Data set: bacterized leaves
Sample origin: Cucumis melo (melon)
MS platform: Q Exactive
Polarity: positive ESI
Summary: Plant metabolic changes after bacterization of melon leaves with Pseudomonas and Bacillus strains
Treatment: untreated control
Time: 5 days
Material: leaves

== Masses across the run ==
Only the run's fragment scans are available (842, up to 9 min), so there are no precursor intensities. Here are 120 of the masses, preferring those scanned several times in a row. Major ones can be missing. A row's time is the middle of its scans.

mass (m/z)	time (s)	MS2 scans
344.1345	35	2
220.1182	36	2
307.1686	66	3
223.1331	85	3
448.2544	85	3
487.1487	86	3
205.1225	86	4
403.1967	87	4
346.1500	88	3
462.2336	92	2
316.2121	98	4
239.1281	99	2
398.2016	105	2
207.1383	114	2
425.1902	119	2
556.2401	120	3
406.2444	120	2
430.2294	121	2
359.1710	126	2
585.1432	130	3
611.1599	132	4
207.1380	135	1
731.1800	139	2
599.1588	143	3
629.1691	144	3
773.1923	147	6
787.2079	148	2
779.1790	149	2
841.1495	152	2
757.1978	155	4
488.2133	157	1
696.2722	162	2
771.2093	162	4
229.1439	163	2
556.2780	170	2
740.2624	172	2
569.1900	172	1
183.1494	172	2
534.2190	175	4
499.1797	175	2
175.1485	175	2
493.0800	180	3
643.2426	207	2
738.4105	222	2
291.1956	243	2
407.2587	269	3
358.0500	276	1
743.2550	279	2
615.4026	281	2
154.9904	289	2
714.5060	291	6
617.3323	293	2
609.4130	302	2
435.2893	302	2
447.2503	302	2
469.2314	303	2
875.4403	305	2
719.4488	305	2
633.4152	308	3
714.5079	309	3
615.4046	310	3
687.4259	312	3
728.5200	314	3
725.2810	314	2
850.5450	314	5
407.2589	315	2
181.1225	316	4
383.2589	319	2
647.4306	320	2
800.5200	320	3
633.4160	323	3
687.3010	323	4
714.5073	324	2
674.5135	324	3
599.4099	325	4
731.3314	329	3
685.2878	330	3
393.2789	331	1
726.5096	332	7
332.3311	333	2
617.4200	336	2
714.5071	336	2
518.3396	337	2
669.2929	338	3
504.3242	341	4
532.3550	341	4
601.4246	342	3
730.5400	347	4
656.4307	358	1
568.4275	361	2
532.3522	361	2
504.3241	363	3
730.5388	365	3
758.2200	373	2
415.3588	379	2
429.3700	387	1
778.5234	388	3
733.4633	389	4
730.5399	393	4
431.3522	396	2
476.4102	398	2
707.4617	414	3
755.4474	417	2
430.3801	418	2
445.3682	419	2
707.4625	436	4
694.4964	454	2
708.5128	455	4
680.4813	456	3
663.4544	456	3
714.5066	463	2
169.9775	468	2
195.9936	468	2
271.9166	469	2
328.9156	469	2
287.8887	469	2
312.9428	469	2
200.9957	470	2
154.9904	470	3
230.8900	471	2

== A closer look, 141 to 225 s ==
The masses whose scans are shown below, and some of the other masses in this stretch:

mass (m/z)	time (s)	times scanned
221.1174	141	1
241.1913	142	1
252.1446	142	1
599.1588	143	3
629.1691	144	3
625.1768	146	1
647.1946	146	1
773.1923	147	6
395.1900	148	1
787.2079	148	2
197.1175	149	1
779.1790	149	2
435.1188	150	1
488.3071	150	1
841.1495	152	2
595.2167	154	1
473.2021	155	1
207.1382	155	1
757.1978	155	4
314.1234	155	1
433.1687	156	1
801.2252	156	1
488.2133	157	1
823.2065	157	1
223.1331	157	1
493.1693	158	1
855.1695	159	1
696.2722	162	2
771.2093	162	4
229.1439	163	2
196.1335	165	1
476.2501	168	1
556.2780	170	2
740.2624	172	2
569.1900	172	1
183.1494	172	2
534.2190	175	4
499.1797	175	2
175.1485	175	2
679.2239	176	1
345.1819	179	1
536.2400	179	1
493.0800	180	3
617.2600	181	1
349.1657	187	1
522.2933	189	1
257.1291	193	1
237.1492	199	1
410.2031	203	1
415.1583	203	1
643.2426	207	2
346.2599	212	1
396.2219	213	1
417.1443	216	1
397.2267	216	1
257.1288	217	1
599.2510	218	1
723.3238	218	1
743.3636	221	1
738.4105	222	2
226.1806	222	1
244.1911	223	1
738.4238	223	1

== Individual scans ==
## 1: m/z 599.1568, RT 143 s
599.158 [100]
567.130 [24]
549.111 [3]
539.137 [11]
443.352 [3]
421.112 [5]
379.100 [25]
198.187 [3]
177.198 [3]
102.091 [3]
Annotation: Likely formula C24H32O16 ([M+Na]+, ion C24H32NaO16+). Confidence 0.85.
Peak assignments:
- 379.100: C16H20NaO9+
- 539.137: C22H28NaO14+ (loss of C2H4O2)
- 567.130: C23H28NaO15+ (loss of CH4O)
- 599.158: precursor

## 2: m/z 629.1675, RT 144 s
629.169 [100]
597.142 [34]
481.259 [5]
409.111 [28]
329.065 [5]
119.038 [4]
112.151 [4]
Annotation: Tentative composition C25H34NaO17+. A better scan would help confirm this. Confidence 0.79.
Peak assignments:
- 329.065: C17H13O7+
- 409.111: C17H22NaO10+
- 597.142: C24H30NaO16+ (loss of CH4O)
- 629.169: precursor

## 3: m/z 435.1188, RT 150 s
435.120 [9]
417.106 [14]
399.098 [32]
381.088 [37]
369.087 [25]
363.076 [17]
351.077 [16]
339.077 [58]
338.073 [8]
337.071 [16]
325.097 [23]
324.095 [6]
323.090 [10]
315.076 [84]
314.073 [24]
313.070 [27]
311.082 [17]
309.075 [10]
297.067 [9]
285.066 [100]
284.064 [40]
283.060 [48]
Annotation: Precursor loses 2 H2O to 399.098, 3 H2O to 381.088. Formula candidates: C15H23N4O9S+, score 0.52. If right, neutral C15H22N4O9S, [M+H]+. Assuming C15H23N4O9S+: assigned ions: 417.106 C15H21N4O8S+, 399.098 C15H19N4O7S+, 381.088 C15H17N4O6S+, 369.087 C14H17N4O6S+, 351.077 C14H15N4O5S+, 339.077 C13H15N4O5S+, 337.071 C11H17N2O8S+, 325.097 C13H17N4O4S+, 323.090 C11H19N2O7S+, 315.076 C11H15N4O5S+, 313.070 C9H17N2O8S+, 311.082 C12H15N4O4S+, 309.075 C10H17N2O7S+, 297.067 C7H13N4O9+, 285.066 C10H13N4O4S+, 283.060 C8H15N2O7S+. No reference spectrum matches.

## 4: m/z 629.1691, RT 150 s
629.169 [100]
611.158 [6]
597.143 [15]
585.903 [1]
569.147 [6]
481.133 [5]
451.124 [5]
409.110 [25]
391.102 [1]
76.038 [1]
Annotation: Likely formula C25H34O17 ([M+Na]+, ion C25H34NaO17+). Confidence 0.74.
Peak assignments:
- 391.102: C19H19O9+
- 409.110: C17H22NaO10+
- 451.124: C21H23O11+
- 569.147: C23H30NaO15+ (loss of C2H4O2)
- 597.143: C24H30NaO16+ (loss of CH4O)
- 611.158: C25H32NaO16+ (loss of H2O)
- 629.169: precursor

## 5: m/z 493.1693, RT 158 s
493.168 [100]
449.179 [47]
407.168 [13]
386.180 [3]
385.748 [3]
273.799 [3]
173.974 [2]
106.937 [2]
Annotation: Likely formula C22H30O11 ([M+Na]+, ion C22H30NaO11+). A better scan would help confirm this. Confidence 0.90.
Peak assignments:
- 407.168: C19H28NaO8+ (loss of C3H2O3)
- 449.179: C21H30NaO9+ (loss of CO2)
- 493.168: precursor

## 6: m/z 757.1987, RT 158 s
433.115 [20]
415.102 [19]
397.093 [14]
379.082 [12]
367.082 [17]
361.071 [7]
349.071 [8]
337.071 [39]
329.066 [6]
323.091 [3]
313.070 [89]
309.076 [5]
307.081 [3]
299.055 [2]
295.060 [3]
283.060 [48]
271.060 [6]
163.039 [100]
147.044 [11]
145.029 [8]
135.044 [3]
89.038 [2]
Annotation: [M+H]+ of C36H36O18; a weak lead is O=C(C=Cc1ccc(O)c(O)c1)OCC1OC(OC2C(c3c(O)cc4oc(-c5ccc(O)cc5)cc(=O)c4c3O)OC(CO)C(O)C2O)C(O)C(O)C1O or something close to it. Confidence 0.53. Class: Flavonoids.
Structure candidates for C36H36O18 [M+H]+, most likely first:
- O=C(C=Cc1ccc(O)c(O)c1)OCC1OC(OC2C(c3c(O)cc4oc(-c5ccc(O)cc5)cc(=O)c4c3O)OC(CO)C(O)C2O)C(O)C(O)C1O, p=0.23
- Isovitexin 7-O-(6'''-caffeoyl)-glucopyranoside, O=C(C=Cc1ccc(O)c(O)c1)OCC1OC(Oc2cc3oc(-c4ccc(O)cc4)cc(=O)c3c(O)c2C2OC(CO)C(O)C(O)C2O)C(O)C(O)C1O, p=0.08
- other, p=0.69
Peak assignments:
- 145.029: C9H5O2+
- 147.044: C9H7O2+
- 163.039: C9H7O3+
- 271.060: C15H11O5+
- 283.060: C16H11O5+
- 309.076: C18H13O5+
- 313.070: C17H13O6+
- 329.066: C17H13O7+
- 337.071: C19H13O6+
- 349.071: C20H13O6+
- 361.071: C21H13O6+
- 367.082: C20H15O7+
- 379.082: C21H15O7+
- 397.093: C21H17O8+
- 415.102: C21H19O9+
- 433.115: C21H21O10+

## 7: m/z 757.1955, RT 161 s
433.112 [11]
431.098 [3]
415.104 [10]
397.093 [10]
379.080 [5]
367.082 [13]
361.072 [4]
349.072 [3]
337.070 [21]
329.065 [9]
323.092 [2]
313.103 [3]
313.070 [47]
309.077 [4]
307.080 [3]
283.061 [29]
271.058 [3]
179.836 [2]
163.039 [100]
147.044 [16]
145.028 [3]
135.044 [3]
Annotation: [M+H]+ of C36H36O18; a weak lead is O=C(C=Cc1ccc(O)c(O)c1)OCC1OC(OC2C(c3c(O)cc4oc(-c5ccc(O)cc5)cc(=O)c4c3O)OC(CO)C(O)C2O)C(O)C(O)C1O or something close to it. Confidence 0.52. Class: Flavonoids.
Structure candidates for C36H36O18 [M+H]+, most likely first:
- O=C(C=Cc1ccc(O)c(O)c1)OCC1OC(OC2C(c3c(O)cc4oc(-c5ccc(O)cc5)cc(=O)c4c3O)OC(CO)C(O)C2O)C(O)C(O)C1O, p=0.23
- Isovitexin 7-O-(6'''-caffeoyl)-glucopyranoside, O=C(C=Cc1ccc(O)c(O)c1)OCC1OC(Oc2cc3oc(-c4ccc(O)cc4)cc(=O)c3c(O)c2C2OC(CO)C(O)C(O)C2O)C(O)C(O)C1O, p=0.08
- other, p=0.69
Peak assignments:
- 147.044: C9H7O2+
- 163.039: C9H7O3+
- 283.061: C16H11O5+
- 313.070: C17H13O6+
- 329.065: C17H13O7+
- 337.070: C19H13O6+
- 367.082: C20H15O7+
- 379.080: C21H15O7+
- 397.093: C21H17O8+
- 415.104: C21H19O9+
- 433.112: C21H21O10+

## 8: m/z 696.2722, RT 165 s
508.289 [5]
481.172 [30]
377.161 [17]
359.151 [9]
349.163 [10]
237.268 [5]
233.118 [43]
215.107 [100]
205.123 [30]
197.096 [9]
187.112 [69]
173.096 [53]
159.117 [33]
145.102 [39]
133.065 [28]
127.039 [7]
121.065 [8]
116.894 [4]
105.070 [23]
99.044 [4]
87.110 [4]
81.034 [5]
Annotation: Formula candidates: C29H46NO18+, score 0.87. If right, neutral C29H42O18, [M+NH4]+. Assuming C29H46NO18+: fragment formulas: 377.161 C20H25O7+, 349.163 C19H25O6+, 233.118 C14H17O3+, 215.107 C14H15O2+, 205.123 C13H17O2+, 197.096 C14H13O+, 187.112 C13H15O+, 173.096 C12H13O+, 159.117 C12H15+, 145.102 C11H13+, 133.065 C9H9O+, 127.039 C6H7O3+, 121.065 C8H9O+, 105.070 C8H9+, 99.044 C5H7O2+, 81.034 C5H5O+. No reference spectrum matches.

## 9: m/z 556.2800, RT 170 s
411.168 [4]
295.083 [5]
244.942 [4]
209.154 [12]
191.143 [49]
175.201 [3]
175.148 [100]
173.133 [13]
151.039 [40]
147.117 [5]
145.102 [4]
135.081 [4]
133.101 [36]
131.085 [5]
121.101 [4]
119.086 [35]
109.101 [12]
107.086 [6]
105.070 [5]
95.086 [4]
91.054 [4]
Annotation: Fragments with one fitting formula: 173.133 C13H17+, 133.101 C10H13+, 131.085 C10H11+, 119.086 C9H11+, 109.101 C8H13+, 107.086 C8H11+. Formula candidates: C24H46NO11S+, score 0.20. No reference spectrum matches.

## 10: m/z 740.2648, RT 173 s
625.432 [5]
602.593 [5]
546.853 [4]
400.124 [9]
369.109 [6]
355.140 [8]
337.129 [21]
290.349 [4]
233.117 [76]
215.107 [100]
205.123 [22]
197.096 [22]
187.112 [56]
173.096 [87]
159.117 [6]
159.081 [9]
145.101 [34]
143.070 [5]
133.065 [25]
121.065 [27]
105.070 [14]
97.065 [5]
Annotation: Fragments with one fitting formula: 159.117 C12H15+, 145.101 C11H13+, 143.070 C7H11O3+, 121.065 C8H9O+, 105.070 C8H9+. No formula scored well. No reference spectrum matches.

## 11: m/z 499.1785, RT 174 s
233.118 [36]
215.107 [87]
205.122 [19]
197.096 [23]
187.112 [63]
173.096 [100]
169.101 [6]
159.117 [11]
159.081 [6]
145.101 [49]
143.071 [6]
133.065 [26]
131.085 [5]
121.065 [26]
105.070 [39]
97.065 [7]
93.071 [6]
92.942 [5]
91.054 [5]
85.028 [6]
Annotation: Tentative composition C23H31O12+. Confidence 0.81.
Peak assignments:
- 85.028: C4H5O2+
- 91.054: C7H7+
- 93.071: C7H9+
- 97.065: C6H9O+
- 105.070: C8H9+
- 121.065: C8H9O+
- 131.085: C10H11+
- 133.065: C9H9O+
- 143.071: C7H11O3+
- 145.101: C11H13+
- 159.081: C11H11O+
- 159.117: C12H15+
- 169.101: C13H13+
- 173.096: C12H13O+
- 187.112: C13H15O+
- 197.096: C14H13O+
- 205.122: C13H17O2+
- 215.107: C14H15O2+
- 233.118: C14H17O3+

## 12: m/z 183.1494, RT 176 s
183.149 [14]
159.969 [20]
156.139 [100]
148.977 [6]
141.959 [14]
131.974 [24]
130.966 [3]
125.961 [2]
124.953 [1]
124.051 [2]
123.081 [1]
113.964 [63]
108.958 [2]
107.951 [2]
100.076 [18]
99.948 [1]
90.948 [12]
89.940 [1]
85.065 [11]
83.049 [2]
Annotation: Ion formula C10H19N2O+; adduct and structure open. A better scan would help confirm this.

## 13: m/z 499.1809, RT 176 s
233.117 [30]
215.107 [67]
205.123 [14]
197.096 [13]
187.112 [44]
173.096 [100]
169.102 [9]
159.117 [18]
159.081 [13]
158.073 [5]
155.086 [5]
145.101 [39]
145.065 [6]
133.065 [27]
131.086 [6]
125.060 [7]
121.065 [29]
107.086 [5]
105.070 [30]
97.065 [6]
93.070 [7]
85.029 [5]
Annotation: Tentative composition C23H31O12+. Confidence 0.81.
Peak assignments:
- 85.029: C4H5O2+
- 93.070: C7H9+
- 97.065: C6H9O+
- 105.070: C8H9+
- 107.086: C8H11+
- 121.065: C8H9O+
- 125.060: C7H9O2+
- 131.086: C10H11+
- 133.065: C9H9O+
- 145.065: C10H9O+
- 145.101: C11H13+
- 155.086: C12H11+
- 159.081: C11H11O+
- 159.117: C12H15+
- 169.102: C13H13+
- 173.096: C12H13O+
- 187.112: C13H15O+
- 197.096: C14H13O+
- 205.123: C13H17O2+
- 215.107: C14H15O2+
- 233.117: C14H17O3+

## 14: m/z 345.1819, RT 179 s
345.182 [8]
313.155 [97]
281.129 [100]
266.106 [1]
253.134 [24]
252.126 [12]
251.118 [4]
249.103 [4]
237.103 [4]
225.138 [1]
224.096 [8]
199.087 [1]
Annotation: Likely formula C19H24N2O4 ([M+H]+, ion C19H25N2O4+). Confidence 0.85.
Peak assignments:
- 251.118: C16H15N2O+
- 252.126: C16H16N2O+•
- 253.134: C16H17N2O+ (loss of C3H8O3)
- 281.129: C17H17N2O2+
- 313.155: C18H21N2O3+ (loss of CH4O)
- 345.182: precursor

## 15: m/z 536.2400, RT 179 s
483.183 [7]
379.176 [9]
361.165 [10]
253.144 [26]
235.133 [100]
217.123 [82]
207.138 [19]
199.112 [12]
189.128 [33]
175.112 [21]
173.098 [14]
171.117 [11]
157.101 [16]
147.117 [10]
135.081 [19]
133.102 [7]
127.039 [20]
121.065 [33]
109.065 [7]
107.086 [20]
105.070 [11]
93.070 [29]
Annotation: Fragments with one fitting formula: 171.117 C13H15+, 157.101 C12H13+, 147.117 C11H15+, 135.081 C9H11O+, 133.102 C10H13+, 127.039 C6H7O3+, 121.065 C8H9O+, 109.065 C7H9O+, 107.086 C8H11+, 105.070 C8H9+, 93.070 C7H9+. Formula candidates: C29H34N3O7+, score 0.30. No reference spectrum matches.

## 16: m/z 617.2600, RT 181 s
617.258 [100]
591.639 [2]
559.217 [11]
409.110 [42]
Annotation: Tentative composition C30H42NaO12+. A better scan would help confirm this. Confidence 0.71.
Peak assignments:
- 409.110: C17H22NaO10+
- 617.258: precursor

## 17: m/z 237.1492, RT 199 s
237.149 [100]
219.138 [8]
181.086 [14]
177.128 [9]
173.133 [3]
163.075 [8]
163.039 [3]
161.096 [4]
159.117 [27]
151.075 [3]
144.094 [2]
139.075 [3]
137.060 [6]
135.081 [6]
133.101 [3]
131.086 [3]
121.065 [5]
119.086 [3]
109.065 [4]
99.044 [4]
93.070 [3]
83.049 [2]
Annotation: Ion formula C14H21O3+; adduct and structure open. Confidence 1.00.
Peak assignments:
- 83.049: C5H7O+ (loss of C9H14O2)
- 93.070: C7H9+ (loss of C7H12O3)
- 99.044: C5H7O2+ (loss of C9H14O)
- 109.065: C7H9O+ (loss of C7H12O2)
- 119.086: C9H11+ (loss of C5H10O3)
- 121.065: C8H9O+ (loss of C6H12O2)
- 131.086: C10H11+ (loss of C4H10O3)
- 133.101: C10H13+ (loss of C4H8O3)
- 135.081: C9H11O+ (loss of C5H10O2)
- 137.060: C8H9O2+ (loss of C6H12O)
- 139.075: C8H11O2+ (loss of C6H10O)
- 151.075: C9H11O2+ (loss of C5H10O)
- 159.117: C12H15+ (loss of C2H6O3)
- 161.096: C11H13O+ (loss of C3H8O2)
- 163.075: C10H11O2+ (loss of C4H10O)
- 173.133: C13H17+ (loss of CH2O2 + H2O)
- 177.128: C12H17O+ (loss of C2H4O2)
- 181.086: C10H13O3+ (loss of C4H8)
- 219.138: C14H19O2+ (loss of H2O)
- 237.149: precursor

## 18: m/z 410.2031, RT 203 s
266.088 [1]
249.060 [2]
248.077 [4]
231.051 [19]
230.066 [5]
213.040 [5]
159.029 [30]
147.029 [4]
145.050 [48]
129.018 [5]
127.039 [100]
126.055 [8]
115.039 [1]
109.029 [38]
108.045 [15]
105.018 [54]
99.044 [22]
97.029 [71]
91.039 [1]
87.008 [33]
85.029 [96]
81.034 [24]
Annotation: Likely formula C17H28O10 ([M+NH4]+, ion C17H32NO10+). Confidence 0.91.
Structure candidates for C17H28O10 [M+NH4]+, most likely first:
- CCCCCCCC(=O)OC1OC(COC(=O)CC(=O)O)C(O)C(O)C1O (in silico), p=0.19
- other, p=0.81
Peak assignments:
- 81.034: C5H5O+
- 85.029: C4H5O2+
- 87.008: C3H3O3+
- 97.029: C5H5O2+
- 99.044: C5H7O2+
- 105.018: C3H5O4+
- 109.029: C6H5O2+
- 127.039: C6H7O3+
- 129.018: C5H5O4+
- 145.050: C6H9O4+
- 147.029: C5H7O5+
- 159.029: C6H7O5+
- 213.040: C9H9O6+
- 248.077: C9H14NO7+ (loss of C8H18O3)

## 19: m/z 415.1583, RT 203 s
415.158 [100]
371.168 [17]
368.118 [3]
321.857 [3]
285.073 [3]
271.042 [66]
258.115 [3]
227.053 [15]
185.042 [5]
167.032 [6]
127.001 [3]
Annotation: Elutes with scan 18, and together they fit one molecule, C17H28O10, as [M+NH4]+ there and [M+Na]+ here. That would make the ion C17H28NaO10+.
Structure candidates for C17H28O10 [M+Na]+, most likely first:
- CCCCCCCC(=O)OC1OC(COC(=O)CC(=O)O)C(O)C(O)C1O (in silico), p=0.19
- other, p=0.81
Peak assignments:
- 167.032: C6H8NaO4+
- 185.042: C6H10NaO5+
- 227.053: C8H12NaO6+ (loss of C9H16O4)
- 271.042: C9H12NaO8+ (loss of C8H16O2)
- 371.168: C16H28NaO8+ (loss of CO2)
- 415.158: precursor

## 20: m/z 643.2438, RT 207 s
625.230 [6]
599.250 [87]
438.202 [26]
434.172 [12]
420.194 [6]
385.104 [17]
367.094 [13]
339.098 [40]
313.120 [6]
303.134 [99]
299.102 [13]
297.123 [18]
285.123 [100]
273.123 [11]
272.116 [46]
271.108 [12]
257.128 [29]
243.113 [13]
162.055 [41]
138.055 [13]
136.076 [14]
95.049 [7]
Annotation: Fragments with one fitting formula: 138.055 C7H8NO2+, 136.076 C8H10NO+, 95.049 C6H7O+. No formula scored well. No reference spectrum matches.

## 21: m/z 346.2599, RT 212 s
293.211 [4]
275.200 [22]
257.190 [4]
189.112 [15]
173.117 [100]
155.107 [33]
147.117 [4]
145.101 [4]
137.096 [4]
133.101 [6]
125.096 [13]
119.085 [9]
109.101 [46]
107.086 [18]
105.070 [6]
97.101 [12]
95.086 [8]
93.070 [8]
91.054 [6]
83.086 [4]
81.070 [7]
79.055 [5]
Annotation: Likely formula C18H32O5 ([M+NH4]+, ion C18H36NO5+). Confidence 0.96. Class: Fatty Acyls.
Peak assignments:
- 79.055: C6H7+
- 81.070: C6H9+
- 91.054: C7H7+
- 93.070: C7H9+
- 95.086: C7H11+
- 97.101: C7H13+
- 105.070: C8H9+
- 107.086: C8H11+
- 109.101: C8H13+
- 119.085: C9H11+
- 125.096: C8H13O+
- 133.101: C10H13+
- 137.096: C9H13O+
- 145.101: C11H13+
- 155.107: C9H15O2+ (loss of C9H21NO3)
- 173.117: C9H17O3+ (loss of C9H19NO2)
- 189.112: C9H17O4+ (loss of C9H19NO)
- 257.190: C18H25O+
- 275.200: C18H27O2+

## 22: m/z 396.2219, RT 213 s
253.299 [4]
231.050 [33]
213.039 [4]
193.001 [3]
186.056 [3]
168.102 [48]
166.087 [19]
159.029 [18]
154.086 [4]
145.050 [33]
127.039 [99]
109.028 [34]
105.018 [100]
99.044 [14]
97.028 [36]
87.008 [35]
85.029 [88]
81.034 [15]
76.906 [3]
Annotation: Ion formula C17H34NO9+; adduct and structure open. Confidence 1.00.
Peak assignments:
- 81.034: C5H5O+
- 85.029: C4H5O2+
- 87.008: C3H3O3+
- 97.028: C5H5O2+
- 99.044: C5H7O2+
- 105.018: C3H5O4+
- 109.028: C6H5O2+
- 127.039: C6H7O3+
- 145.050: C6H9O4+
- 154.086: C8H12NO2+
- 159.029: C6H7O5+
- 166.087: C9H12NO2+
- 168.102: C9H14NO2+
- 213.039: C9H9O6+

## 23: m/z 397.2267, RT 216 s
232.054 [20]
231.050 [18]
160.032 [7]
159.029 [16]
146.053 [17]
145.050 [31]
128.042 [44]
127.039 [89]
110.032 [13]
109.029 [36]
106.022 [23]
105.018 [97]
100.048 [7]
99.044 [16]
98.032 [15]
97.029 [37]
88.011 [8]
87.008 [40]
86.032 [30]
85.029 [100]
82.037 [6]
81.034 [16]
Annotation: Likely formula C17H30O9 ([M+NH4]+, ion C17H34NO9+). The selected precursor is its M+1 isotope peak. Confidence 0.89.

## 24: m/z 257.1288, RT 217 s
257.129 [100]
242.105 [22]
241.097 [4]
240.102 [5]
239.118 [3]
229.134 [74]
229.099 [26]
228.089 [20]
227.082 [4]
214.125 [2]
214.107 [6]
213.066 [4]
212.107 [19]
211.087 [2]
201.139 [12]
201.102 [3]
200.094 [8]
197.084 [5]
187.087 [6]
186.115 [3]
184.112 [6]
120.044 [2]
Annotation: Ion formula C15H17N2O2+; adduct and structure open. Confidence 1.00.
Peak assignments:
- 184.112: C13H14N+ (loss of C2H3NO2)
- 187.087: C11H11N2O+ (loss of C4H6O)
- 200.094: C12H12N2O+•
- 201.139: C13H17N2+ (loss of C2O2)
- 212.107: C14H14NO+ (loss of CH3NO)
- 213.066: C12H9N2O2+ (loss of C3H8)
- 227.082: C13H11N2O2+ (loss of C2H6)
- 228.089: C13H12N2O2+•
- 229.134: C14H17N2O+ (loss of CO)
- 239.118: C15H15N2O+ (loss of H2O)
- 240.102: C15H14NO2+ (loss of NH3)
- 241.097: C14H13N2O2+ (loss of CH4)
- 242.105: C14H14N2O2+•
- 257.129: precursor

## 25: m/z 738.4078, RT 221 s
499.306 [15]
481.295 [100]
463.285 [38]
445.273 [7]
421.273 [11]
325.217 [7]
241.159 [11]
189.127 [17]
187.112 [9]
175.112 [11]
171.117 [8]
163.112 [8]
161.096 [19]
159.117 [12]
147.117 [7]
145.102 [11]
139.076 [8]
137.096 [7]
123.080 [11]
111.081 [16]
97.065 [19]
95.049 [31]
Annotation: Neutral formula C38H56O13 ([M+NH4]+); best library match Cucurbitacin B 2-O-beta-D-glucoside, SMILES CC(=O)OC(C)(C)C=CC(=O)C(C)(O)C1C(O)CC2(C)C3CC=C4C(CC(OC5OC(CO)C(O)C(O)C5O)C(=O)C4(C)C)C3(C)C(=O)CC12C. Isomers are not excluded. (Lipids and lipid-like molecules / Steroids and steroid derivatives).
Peak assignments:
- 95.049: C6H7O+
- 97.065: C6H9O+
- 111.081: C7H11O+
- 123.080: C8H11O+
- 137.096: C9H13O+
- 139.076: C8H11O2+
- 145.102: C11H13+
- 147.117: C11H15+
- 159.117: C12H15+
- 161.096: C11H13O+
- 163.112: C11H15O+
- 171.117: C13H15+
- 175.112: C12H15O+
- 187.112: C13H15O+
- 189.127: C13H17O+
- 241.159: C17H21O+
- 325.217: C22H29O2+
- 421.273: C28H37O3+
- 481.295: C30H41O5+

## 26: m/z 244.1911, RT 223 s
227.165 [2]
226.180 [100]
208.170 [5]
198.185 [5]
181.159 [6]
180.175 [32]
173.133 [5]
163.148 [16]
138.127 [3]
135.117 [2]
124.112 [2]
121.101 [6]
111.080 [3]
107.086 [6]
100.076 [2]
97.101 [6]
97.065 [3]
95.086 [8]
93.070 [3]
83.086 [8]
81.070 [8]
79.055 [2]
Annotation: Likely formula C13H25NO3 ([M+H]+, ion C13H26NO3+). Confidence 0.99. Class: Fatty Acyls.
Structure candidates for C13H25NO3 [M+H]+, most likely first:
- 13-amino-13-oxotridecanoic acid, NC(=O)CCCCCCCCCCCC(=O)O (in silico), p=0.21
- other, p=0.79
Peak assignments:
- 81.070: C6H9+ (loss of C7H17NO3)
- 83.086: C6H11+ (loss of C7H15NO3)
- 95.086: C7H11+ (loss of C6H15NO3)
- 97.101: C7H13+ (loss of C6H13NO3)
- 107.086: C8H11+
- 121.101: C9H13+
- 163.148: C12H19+
- 173.133: C13H17+
- 180.175: C12H22N+ (loss of CH2O2 + H2O)
- 181.159: C12H21O+ (loss of CH5NO2)
- 198.185: C12H24NO+ (loss of CH2O2)
- 208.170: C13H22NO+ (loss of 2 H2O)
- 226.180: C13H24NO2+ (loss of H2O)

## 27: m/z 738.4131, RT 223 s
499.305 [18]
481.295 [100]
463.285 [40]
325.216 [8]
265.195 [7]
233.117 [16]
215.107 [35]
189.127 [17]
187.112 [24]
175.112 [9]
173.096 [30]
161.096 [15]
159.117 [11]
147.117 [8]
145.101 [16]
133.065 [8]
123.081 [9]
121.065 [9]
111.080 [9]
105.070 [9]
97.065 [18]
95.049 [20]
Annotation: Fragments with one fitting formula: 159.117 C12H15+, 147.117 C11H15+, 145.101 C11H13+, 123.081 C8H11O+, 121.065 C8H9O+, 111.080 C7H11O+, 105.070 C8H9+, 97.065 C6H9O+, 95.049 C6H7O+. No formula scored well. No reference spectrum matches.

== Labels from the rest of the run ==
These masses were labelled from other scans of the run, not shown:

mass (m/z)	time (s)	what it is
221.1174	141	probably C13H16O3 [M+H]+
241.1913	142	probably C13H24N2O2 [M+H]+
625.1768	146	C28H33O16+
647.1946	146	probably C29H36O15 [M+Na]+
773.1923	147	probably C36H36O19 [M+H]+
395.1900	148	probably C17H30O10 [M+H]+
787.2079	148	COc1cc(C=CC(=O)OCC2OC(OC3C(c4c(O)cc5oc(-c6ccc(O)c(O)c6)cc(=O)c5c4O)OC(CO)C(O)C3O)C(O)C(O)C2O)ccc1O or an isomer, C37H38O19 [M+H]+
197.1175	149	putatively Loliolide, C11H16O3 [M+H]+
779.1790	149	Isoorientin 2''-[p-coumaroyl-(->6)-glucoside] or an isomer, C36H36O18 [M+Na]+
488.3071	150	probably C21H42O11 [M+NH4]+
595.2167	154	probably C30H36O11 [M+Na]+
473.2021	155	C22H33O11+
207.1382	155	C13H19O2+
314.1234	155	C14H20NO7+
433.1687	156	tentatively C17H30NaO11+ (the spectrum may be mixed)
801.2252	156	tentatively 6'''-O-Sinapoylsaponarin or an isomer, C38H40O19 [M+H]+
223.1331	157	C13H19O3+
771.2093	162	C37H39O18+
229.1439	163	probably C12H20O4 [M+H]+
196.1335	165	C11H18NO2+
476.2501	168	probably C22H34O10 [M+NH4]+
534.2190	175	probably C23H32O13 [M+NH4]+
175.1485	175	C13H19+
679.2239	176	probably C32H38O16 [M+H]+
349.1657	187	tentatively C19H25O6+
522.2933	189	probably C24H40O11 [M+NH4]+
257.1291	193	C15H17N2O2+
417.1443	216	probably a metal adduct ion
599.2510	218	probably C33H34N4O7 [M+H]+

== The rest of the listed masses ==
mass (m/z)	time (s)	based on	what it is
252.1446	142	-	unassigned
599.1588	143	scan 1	probably C24H32O16 [M+Na]+
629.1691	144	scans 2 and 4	probably C25H34O17 [M+Na]+
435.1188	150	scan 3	unassigned
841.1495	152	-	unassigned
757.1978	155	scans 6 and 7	tentatively O=C(C=Cc1ccc(O)c(O)c1)OCC1OC(OC2C(c3c(O)cc4oc(-c5ccc(O)cc5)cc(=O)c4c3O)OC(CO)C(O)C2O)C(O)C(O)C1O or an isomer, C36H36O18 [M+H]+
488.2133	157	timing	probably [M+NH4]+ of the molecule that gives 493.1693 (C22H30O11)
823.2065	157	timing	probably [M+Na]+ of the molecule that gives 801.2252 (tentatively 6'''-O-Sinapoylsaponarin or an isomer)
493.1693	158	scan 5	probably C22H30O11 [M+Na]+
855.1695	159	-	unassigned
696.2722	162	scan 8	unassigned
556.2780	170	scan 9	unassigned
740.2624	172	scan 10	unassigned
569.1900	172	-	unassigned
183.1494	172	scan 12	probably C10H19N2O+
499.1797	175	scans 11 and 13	tentatively C23H31O12+
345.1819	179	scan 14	probably C19H24N2O4 [M+H]+
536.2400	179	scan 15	unassigned
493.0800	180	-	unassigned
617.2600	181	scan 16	tentatively C30H42NaO12+
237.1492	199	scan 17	C14H21O3+
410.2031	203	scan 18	probably C17H28O10 [M+NH4]+
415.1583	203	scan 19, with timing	probably [M+Na]+ of the molecule that gives 410.2031 (C17H28O10)
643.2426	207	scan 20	unassigned
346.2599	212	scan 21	probably C18H32O5 [M+NH4]+
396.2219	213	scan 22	C17H34NO9+
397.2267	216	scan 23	perhaps an isotope peak of C17H34NO9+
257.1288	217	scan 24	C15H17N2O2+
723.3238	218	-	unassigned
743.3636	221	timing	probably [M+Na]+ of the molecule that gives 738.4105 (putatively Cucurbitacin B 2-O-beta-D-glucoside or an isomer)
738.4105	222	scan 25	putatively Cucurbitacin B 2-O-beta-D-glucoside or an isomer, C38H56O13 [M+NH4]+
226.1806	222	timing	probably [M+H-H2O]+ of the molecule that gives 244.1911 (C13H25NO3)
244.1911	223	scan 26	probably C13H25NO3 [M+H]+
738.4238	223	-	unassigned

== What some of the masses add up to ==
- At 156 s, 2 masses probably come from one molecule, tentatively 6'''-O-Sinapoylsaponarin or an isomer (C38H40O19): 801.2252 [M+H]+ and 823.2065 [M+Na]+.
- At 158 s, 2 masses probably come from one molecule, C22H30O11: 493.1693 [M+Na]+ and 488.2133 [M+NH4]+.
- At 203 s, 2 masses probably come from one molecule, C17H28O10: 410.2031 [M+NH4]+ and 415.1583 [M+Na]+.
- At 222 s, 2 masses probably come from one molecule, putatively Cucurbitacin B 2-O-beta-D-glucoside or an isomer (C38H56O13): 738.4105 [M+NH4]+ and 743.3636 [M+Na]+.
- At 223 s, 2 masses probably come from one molecule, C13H25NO3: 244.1911 [M+H]+ and 226.1806 [M+H-H2O]+.